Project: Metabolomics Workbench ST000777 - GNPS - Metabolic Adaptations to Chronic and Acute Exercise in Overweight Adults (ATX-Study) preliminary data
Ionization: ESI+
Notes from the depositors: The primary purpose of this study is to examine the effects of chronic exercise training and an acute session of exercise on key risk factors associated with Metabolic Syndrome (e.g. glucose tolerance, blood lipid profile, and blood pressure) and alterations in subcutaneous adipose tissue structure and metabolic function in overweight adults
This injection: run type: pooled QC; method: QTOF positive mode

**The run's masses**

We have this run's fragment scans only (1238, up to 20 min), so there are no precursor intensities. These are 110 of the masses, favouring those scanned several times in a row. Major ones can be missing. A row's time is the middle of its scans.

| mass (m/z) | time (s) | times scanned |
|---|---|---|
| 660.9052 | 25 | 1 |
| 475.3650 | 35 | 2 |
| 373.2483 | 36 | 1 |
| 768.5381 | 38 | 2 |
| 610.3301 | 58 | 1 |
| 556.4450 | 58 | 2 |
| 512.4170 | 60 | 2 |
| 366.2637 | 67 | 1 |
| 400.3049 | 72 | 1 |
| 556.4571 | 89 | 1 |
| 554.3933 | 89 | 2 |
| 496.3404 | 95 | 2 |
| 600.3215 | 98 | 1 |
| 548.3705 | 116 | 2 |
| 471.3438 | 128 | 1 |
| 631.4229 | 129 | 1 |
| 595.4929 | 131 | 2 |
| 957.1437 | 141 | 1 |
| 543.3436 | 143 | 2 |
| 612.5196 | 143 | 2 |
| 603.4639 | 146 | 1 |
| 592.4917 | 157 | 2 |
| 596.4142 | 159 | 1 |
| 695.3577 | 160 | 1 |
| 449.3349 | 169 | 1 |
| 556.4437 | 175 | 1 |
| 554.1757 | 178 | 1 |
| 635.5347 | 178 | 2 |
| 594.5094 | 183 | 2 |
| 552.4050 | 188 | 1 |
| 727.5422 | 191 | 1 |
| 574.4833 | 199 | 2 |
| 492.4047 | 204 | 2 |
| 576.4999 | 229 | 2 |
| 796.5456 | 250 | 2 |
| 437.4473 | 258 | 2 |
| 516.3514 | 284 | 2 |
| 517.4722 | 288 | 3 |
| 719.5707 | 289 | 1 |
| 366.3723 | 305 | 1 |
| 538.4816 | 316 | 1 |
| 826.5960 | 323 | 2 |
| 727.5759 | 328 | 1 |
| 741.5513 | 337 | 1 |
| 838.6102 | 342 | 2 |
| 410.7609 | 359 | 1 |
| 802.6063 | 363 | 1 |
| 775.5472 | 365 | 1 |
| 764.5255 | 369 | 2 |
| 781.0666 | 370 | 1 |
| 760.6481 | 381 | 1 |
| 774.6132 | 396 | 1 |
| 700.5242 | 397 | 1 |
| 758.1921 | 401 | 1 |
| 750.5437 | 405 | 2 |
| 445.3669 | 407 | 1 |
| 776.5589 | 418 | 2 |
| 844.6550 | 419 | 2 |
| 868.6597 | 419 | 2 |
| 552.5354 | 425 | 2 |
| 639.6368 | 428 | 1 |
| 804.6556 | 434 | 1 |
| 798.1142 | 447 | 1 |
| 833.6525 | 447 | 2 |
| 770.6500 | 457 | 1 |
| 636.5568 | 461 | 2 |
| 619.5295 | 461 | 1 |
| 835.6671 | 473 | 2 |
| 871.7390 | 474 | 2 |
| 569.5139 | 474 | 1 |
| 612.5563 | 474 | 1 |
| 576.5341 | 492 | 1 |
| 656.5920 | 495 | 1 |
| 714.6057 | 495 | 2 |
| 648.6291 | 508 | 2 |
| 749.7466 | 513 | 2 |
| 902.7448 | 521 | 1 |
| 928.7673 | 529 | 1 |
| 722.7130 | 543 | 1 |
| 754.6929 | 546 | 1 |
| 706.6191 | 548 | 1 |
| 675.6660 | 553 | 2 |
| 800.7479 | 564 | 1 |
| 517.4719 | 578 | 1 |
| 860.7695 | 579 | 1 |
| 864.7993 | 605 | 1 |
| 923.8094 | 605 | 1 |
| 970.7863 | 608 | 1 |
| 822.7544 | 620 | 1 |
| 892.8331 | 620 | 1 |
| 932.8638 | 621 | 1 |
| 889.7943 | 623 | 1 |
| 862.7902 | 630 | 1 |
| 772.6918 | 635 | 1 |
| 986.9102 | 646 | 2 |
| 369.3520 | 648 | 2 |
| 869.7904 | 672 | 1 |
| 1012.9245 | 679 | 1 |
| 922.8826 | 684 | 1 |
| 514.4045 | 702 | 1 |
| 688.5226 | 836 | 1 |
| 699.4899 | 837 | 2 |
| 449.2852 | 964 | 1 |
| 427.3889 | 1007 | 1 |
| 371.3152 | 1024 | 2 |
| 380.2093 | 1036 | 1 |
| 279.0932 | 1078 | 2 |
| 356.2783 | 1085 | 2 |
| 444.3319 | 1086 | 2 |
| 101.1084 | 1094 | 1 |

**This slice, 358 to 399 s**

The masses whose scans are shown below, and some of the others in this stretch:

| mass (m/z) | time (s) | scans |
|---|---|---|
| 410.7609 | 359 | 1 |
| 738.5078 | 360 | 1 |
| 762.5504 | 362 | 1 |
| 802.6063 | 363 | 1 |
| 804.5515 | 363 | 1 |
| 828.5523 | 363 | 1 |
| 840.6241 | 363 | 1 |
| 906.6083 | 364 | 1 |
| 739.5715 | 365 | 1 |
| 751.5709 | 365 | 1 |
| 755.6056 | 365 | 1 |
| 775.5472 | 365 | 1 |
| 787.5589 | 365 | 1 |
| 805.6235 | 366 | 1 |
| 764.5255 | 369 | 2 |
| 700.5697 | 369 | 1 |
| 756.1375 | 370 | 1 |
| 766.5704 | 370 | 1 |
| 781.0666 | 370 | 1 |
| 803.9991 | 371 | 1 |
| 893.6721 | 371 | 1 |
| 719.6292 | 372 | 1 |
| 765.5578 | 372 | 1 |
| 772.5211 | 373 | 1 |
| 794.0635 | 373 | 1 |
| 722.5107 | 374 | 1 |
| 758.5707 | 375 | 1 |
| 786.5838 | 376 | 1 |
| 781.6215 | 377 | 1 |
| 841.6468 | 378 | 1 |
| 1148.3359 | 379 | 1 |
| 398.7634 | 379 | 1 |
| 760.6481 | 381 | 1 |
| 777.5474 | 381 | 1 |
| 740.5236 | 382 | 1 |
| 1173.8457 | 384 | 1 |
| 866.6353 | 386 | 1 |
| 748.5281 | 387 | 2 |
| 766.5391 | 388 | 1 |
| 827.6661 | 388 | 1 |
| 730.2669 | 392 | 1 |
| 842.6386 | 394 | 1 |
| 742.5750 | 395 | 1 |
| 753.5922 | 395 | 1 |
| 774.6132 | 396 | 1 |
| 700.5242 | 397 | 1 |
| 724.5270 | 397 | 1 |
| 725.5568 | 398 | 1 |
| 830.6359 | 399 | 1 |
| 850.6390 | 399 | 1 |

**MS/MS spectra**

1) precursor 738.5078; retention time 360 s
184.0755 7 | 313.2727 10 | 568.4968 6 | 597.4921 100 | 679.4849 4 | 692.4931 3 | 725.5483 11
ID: The ion is C41H73NO8P+. Class: Glycerophospholipids.
Peaks:
  m/z 184.0755 C12H10NO+
  m/z 568.4968 C34H66NO5+
  m/z 597.4921 C39H65O4+

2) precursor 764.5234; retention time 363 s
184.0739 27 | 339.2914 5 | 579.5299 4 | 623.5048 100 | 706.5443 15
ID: The ion is C43H75NO8P+.

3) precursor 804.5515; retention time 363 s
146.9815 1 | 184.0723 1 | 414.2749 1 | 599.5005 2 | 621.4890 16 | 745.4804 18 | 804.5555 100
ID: C44H80NNaO8P+; most likely C44H80NO8P as [M+Na]+. No structure assigned. Class: Glycerophospholipids.
Peaks:
  m/z 146.9815 C2H5NaO4P+
  m/z 745.4804 C41H71NaO8P+ loss of C3H9N
  m/z 804.5555 C44H80NNaO8P+ (precursor)

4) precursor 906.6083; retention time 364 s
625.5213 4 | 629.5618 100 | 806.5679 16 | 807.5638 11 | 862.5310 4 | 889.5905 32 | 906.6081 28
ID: The ion is C47H89NO13P+. Class: Glycerophospholipids.

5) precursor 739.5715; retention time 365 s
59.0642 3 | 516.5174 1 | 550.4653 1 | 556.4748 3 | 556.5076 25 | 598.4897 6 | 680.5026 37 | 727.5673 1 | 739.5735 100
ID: C40H81N2NaO6P+; most likely C40H81N2O6P as [M+Na]+. No structure assigned. Class: Sphingolipids.
Peaks:
  m/z 680.5026 C37H72NNaO6P+ loss of C3H9N
  m/z 739.5735 C40H81N2NaO6P+ (precursor)

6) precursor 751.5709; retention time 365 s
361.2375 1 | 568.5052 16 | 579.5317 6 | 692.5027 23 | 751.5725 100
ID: Probably SM 36:2;O2, C41H81N2O6P, as [M+Na]+.
Peaks:
  m/z 692.5027 C38H72NNaO6P+ loss of C3H9N
  m/z 751.5725 C41H81N2NaO6P+ (precursor)

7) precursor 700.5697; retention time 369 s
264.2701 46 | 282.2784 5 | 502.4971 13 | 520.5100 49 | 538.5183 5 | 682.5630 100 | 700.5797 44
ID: HexCer 18:1;O2/16:0, C40H77NO8, [M+H]+; hexosylceramide by its class-specific fragments.
Peaks:
  m/z 264.2701 C18H34N+
  m/z 502.4971 C34H64NO+
  m/z 520.5100 C34H66NO2+
  m/z 538.5183 C34H68NO3+
  m/z 682.5630 C40H76NO7+ loss of H2O
  m/z 700.5797 C40H78NO8+ (precursor)

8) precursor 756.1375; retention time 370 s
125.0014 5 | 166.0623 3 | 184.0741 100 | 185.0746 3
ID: Tentative formulas, best first: C27H35NO22P+ 0.09. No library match.

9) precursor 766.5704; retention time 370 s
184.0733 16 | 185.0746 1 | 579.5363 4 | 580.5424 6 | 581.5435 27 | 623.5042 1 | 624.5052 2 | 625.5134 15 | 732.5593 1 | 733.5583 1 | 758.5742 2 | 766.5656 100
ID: Lipid: PC O-36:5 (C44H80NO7P, [M+H]+).
Peaks:
  m/z 184.0733 C5H15NO4P+
  m/z 579.5363 C37H71O4+

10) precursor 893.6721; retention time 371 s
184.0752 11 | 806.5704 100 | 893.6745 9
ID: Tentative composition C51H94N2O8P+.
Peaks:
  m/z 806.5704 C46H81NO8P+ loss of C5H13N
  m/z 893.6745 C51H94N2O8P+ (precursor)

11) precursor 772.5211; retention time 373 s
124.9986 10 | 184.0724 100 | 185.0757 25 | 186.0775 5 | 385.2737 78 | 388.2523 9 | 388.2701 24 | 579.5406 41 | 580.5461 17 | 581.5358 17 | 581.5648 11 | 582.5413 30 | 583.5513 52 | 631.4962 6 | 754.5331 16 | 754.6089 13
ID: Tentative composition C45H75NO7P+.
Peaks:
  m/z 388.2523 C23H34NO4+
  m/z 581.5358 C40H69O2+
  m/z 581.5648 C41H73O+
  m/z 583.5513 C40H71O2+

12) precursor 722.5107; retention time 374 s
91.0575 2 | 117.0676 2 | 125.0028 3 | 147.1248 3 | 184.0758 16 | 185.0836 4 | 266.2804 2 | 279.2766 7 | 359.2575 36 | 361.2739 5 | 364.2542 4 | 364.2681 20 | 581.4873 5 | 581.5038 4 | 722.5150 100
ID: The ion is C41H73NO7P+. Class: Glycerophospholipids.
Peaks:
  m/z 184.0758 C12H10NO+
  m/z 185.0836 C12H11NO+•
  m/z 359.2575 C23H35O3+
  m/z 361.2739 C23H37O3+
  m/z 722.5150 C41H73NO7P+ (precursor)

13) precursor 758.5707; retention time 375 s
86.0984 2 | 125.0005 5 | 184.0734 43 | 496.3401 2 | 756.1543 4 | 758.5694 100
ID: PC 34:2, C42H80NO8P, [M+H]+; phosphatidylcholine by its class-specific fragments. Only the total of carbons and double bonds is known.
Peaks:
  m/z 125.0005 C2H6O4P+
  m/z 184.0734 C5H15NO4P+
  m/z 496.3401 C24H51NO7P+
  m/z 758.5694 C42H81NO8P+ (precursor)

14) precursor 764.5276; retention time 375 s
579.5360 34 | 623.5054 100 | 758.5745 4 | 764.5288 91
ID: The ion is C43H75NO8P+.
Peaks:
  m/z 579.5360 C37H71O4+
  m/z 623.5054 C41H67O4+
  m/z 764.5288 C43H75NO8P+ (precursor)

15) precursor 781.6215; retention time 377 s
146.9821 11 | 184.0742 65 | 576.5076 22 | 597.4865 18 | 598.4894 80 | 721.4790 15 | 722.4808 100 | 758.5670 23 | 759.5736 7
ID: The ion is C45H86N2O6P+.

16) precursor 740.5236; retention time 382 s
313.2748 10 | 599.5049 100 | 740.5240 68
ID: The ion is C41H75NO8P+. Class: Glycerophospholipids.
Peaks:
  m/z 313.2748 C19H37O3+
  m/z 599.5049 C39H67O4+
  m/z 740.5240 C41H75NO8P+ (precursor)

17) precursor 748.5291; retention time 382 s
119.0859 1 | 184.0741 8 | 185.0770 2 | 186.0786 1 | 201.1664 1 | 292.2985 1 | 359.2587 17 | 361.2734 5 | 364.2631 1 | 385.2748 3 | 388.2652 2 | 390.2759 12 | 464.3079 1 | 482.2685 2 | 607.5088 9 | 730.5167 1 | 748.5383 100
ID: Tentative formulas, best first: C45H70N3O6+ 0.09. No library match.

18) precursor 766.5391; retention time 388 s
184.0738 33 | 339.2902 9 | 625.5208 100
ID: The ion is C43H77NO8P+. Class: Glycerophospholipids.
Peaks:
  m/z 184.0738 C5H15NO4P+
  m/z 339.2902 C21H39O3+
  m/z 625.5208 C41H69O4+

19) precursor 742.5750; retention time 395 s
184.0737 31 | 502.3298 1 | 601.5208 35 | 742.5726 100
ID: Lipid: PC O-34:3 (C42H80NO7P, [M+H]+).
Peaks:
  m/z 184.0737 C5H15NO4P+
  m/z 601.5208 C39H69O4+
  m/z 742.5726 C42H81NO7P+ (precursor)

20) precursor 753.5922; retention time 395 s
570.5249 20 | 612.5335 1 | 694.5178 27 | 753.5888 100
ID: [M+Na]+ of SM 36:1;O2, C41H83N2O6P.
Peaks:
  m/z 694.5178 C38H74NNaO6P+ loss of C3H9N
  m/z 753.5888 C41H83N2NaO6P+ (precursor)

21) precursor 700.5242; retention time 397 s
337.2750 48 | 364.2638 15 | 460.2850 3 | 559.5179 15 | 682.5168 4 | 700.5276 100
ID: The ion is C39H75NO7P+. Class: Glycerophospholipids.
Peaks:
  m/z 337.2750 C21H37O3+
  m/z 460.2850 C23H43NO6P+
  m/z 682.5168 C39H73NO6P+ loss of H2O
  m/z 700.5276 C39H75NO7P+ (precursor)

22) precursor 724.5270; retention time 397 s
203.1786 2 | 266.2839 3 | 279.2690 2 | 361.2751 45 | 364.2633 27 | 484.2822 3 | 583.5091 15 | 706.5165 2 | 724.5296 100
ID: A weak lead: PE O-36:5, C41H74NO7P, [M+H]+.
Peaks:
  m/z 266.2839 C18H36N+
  m/z 279.2690 C19H35O+
  m/z 361.2751 C23H37O3+
  m/z 484.2822 C25H43NO6P+
  m/z 583.5091 C39H67O3+
  m/z 706.5165 C41H73NO6P+ loss of H2O
  m/z 724.5296 C41H75NO7P+ (precursor)

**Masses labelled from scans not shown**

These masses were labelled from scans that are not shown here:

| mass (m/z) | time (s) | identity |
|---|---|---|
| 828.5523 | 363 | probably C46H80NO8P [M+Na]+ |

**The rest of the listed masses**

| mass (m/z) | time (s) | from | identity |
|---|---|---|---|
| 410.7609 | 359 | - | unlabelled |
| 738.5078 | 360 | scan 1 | C41H73NO8P+ |
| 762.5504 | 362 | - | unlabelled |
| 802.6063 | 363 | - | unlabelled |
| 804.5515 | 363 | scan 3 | probably C44H80NO8P [M+Na]+ |
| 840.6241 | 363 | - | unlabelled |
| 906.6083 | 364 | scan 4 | C47H89NO13P+ |
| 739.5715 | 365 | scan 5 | probably C40H81N2O6P [M+Na]+ |
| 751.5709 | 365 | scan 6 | likely SM 36:2;O2, C41H81N2O6P [M+Na]+ |
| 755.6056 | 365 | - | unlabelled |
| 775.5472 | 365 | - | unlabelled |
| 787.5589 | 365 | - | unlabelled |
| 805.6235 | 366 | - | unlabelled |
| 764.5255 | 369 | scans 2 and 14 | probably C43H75NO8P+ |
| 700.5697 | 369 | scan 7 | HexCer 18:1;O2/16:0, C40H77NO8 [M+H]+ |
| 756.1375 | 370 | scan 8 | unlabelled |
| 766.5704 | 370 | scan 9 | PC O-36:5, C44H80NO7P [M+H]+ |
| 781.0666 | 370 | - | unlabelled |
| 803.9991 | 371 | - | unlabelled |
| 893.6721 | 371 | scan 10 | tentatively C51H94N2O8P+ |
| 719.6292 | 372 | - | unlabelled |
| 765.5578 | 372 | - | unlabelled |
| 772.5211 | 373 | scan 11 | tentatively C45H75NO7P+ |
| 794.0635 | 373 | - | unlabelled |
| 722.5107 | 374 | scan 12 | C41H73NO7P+ |
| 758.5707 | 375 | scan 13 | PC 34:2, C42H80NO8P [M+H]+ |
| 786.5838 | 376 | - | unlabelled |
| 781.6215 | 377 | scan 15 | probably C45H86N2O6P+ |
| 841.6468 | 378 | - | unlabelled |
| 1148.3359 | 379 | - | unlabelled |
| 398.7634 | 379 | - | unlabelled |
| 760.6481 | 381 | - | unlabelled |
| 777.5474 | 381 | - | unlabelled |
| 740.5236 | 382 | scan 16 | C41H75NO8P+ |
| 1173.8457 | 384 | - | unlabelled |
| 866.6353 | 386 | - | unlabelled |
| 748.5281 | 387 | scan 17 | unlabelled |
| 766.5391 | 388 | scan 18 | C43H77NO8P+ |
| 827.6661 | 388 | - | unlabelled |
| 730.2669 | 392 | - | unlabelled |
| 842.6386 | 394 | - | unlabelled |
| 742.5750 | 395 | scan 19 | PC O-34:3, C42H80NO7P [M+H]+ |
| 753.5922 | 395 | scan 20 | SM 36:1;O2, C41H83N2O6P [M+Na]+ |
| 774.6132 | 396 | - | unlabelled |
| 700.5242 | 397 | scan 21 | C39H75NO7P+ |
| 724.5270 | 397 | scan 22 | tentatively PE O-36:5, C41H74NO7P [M+H]+ |
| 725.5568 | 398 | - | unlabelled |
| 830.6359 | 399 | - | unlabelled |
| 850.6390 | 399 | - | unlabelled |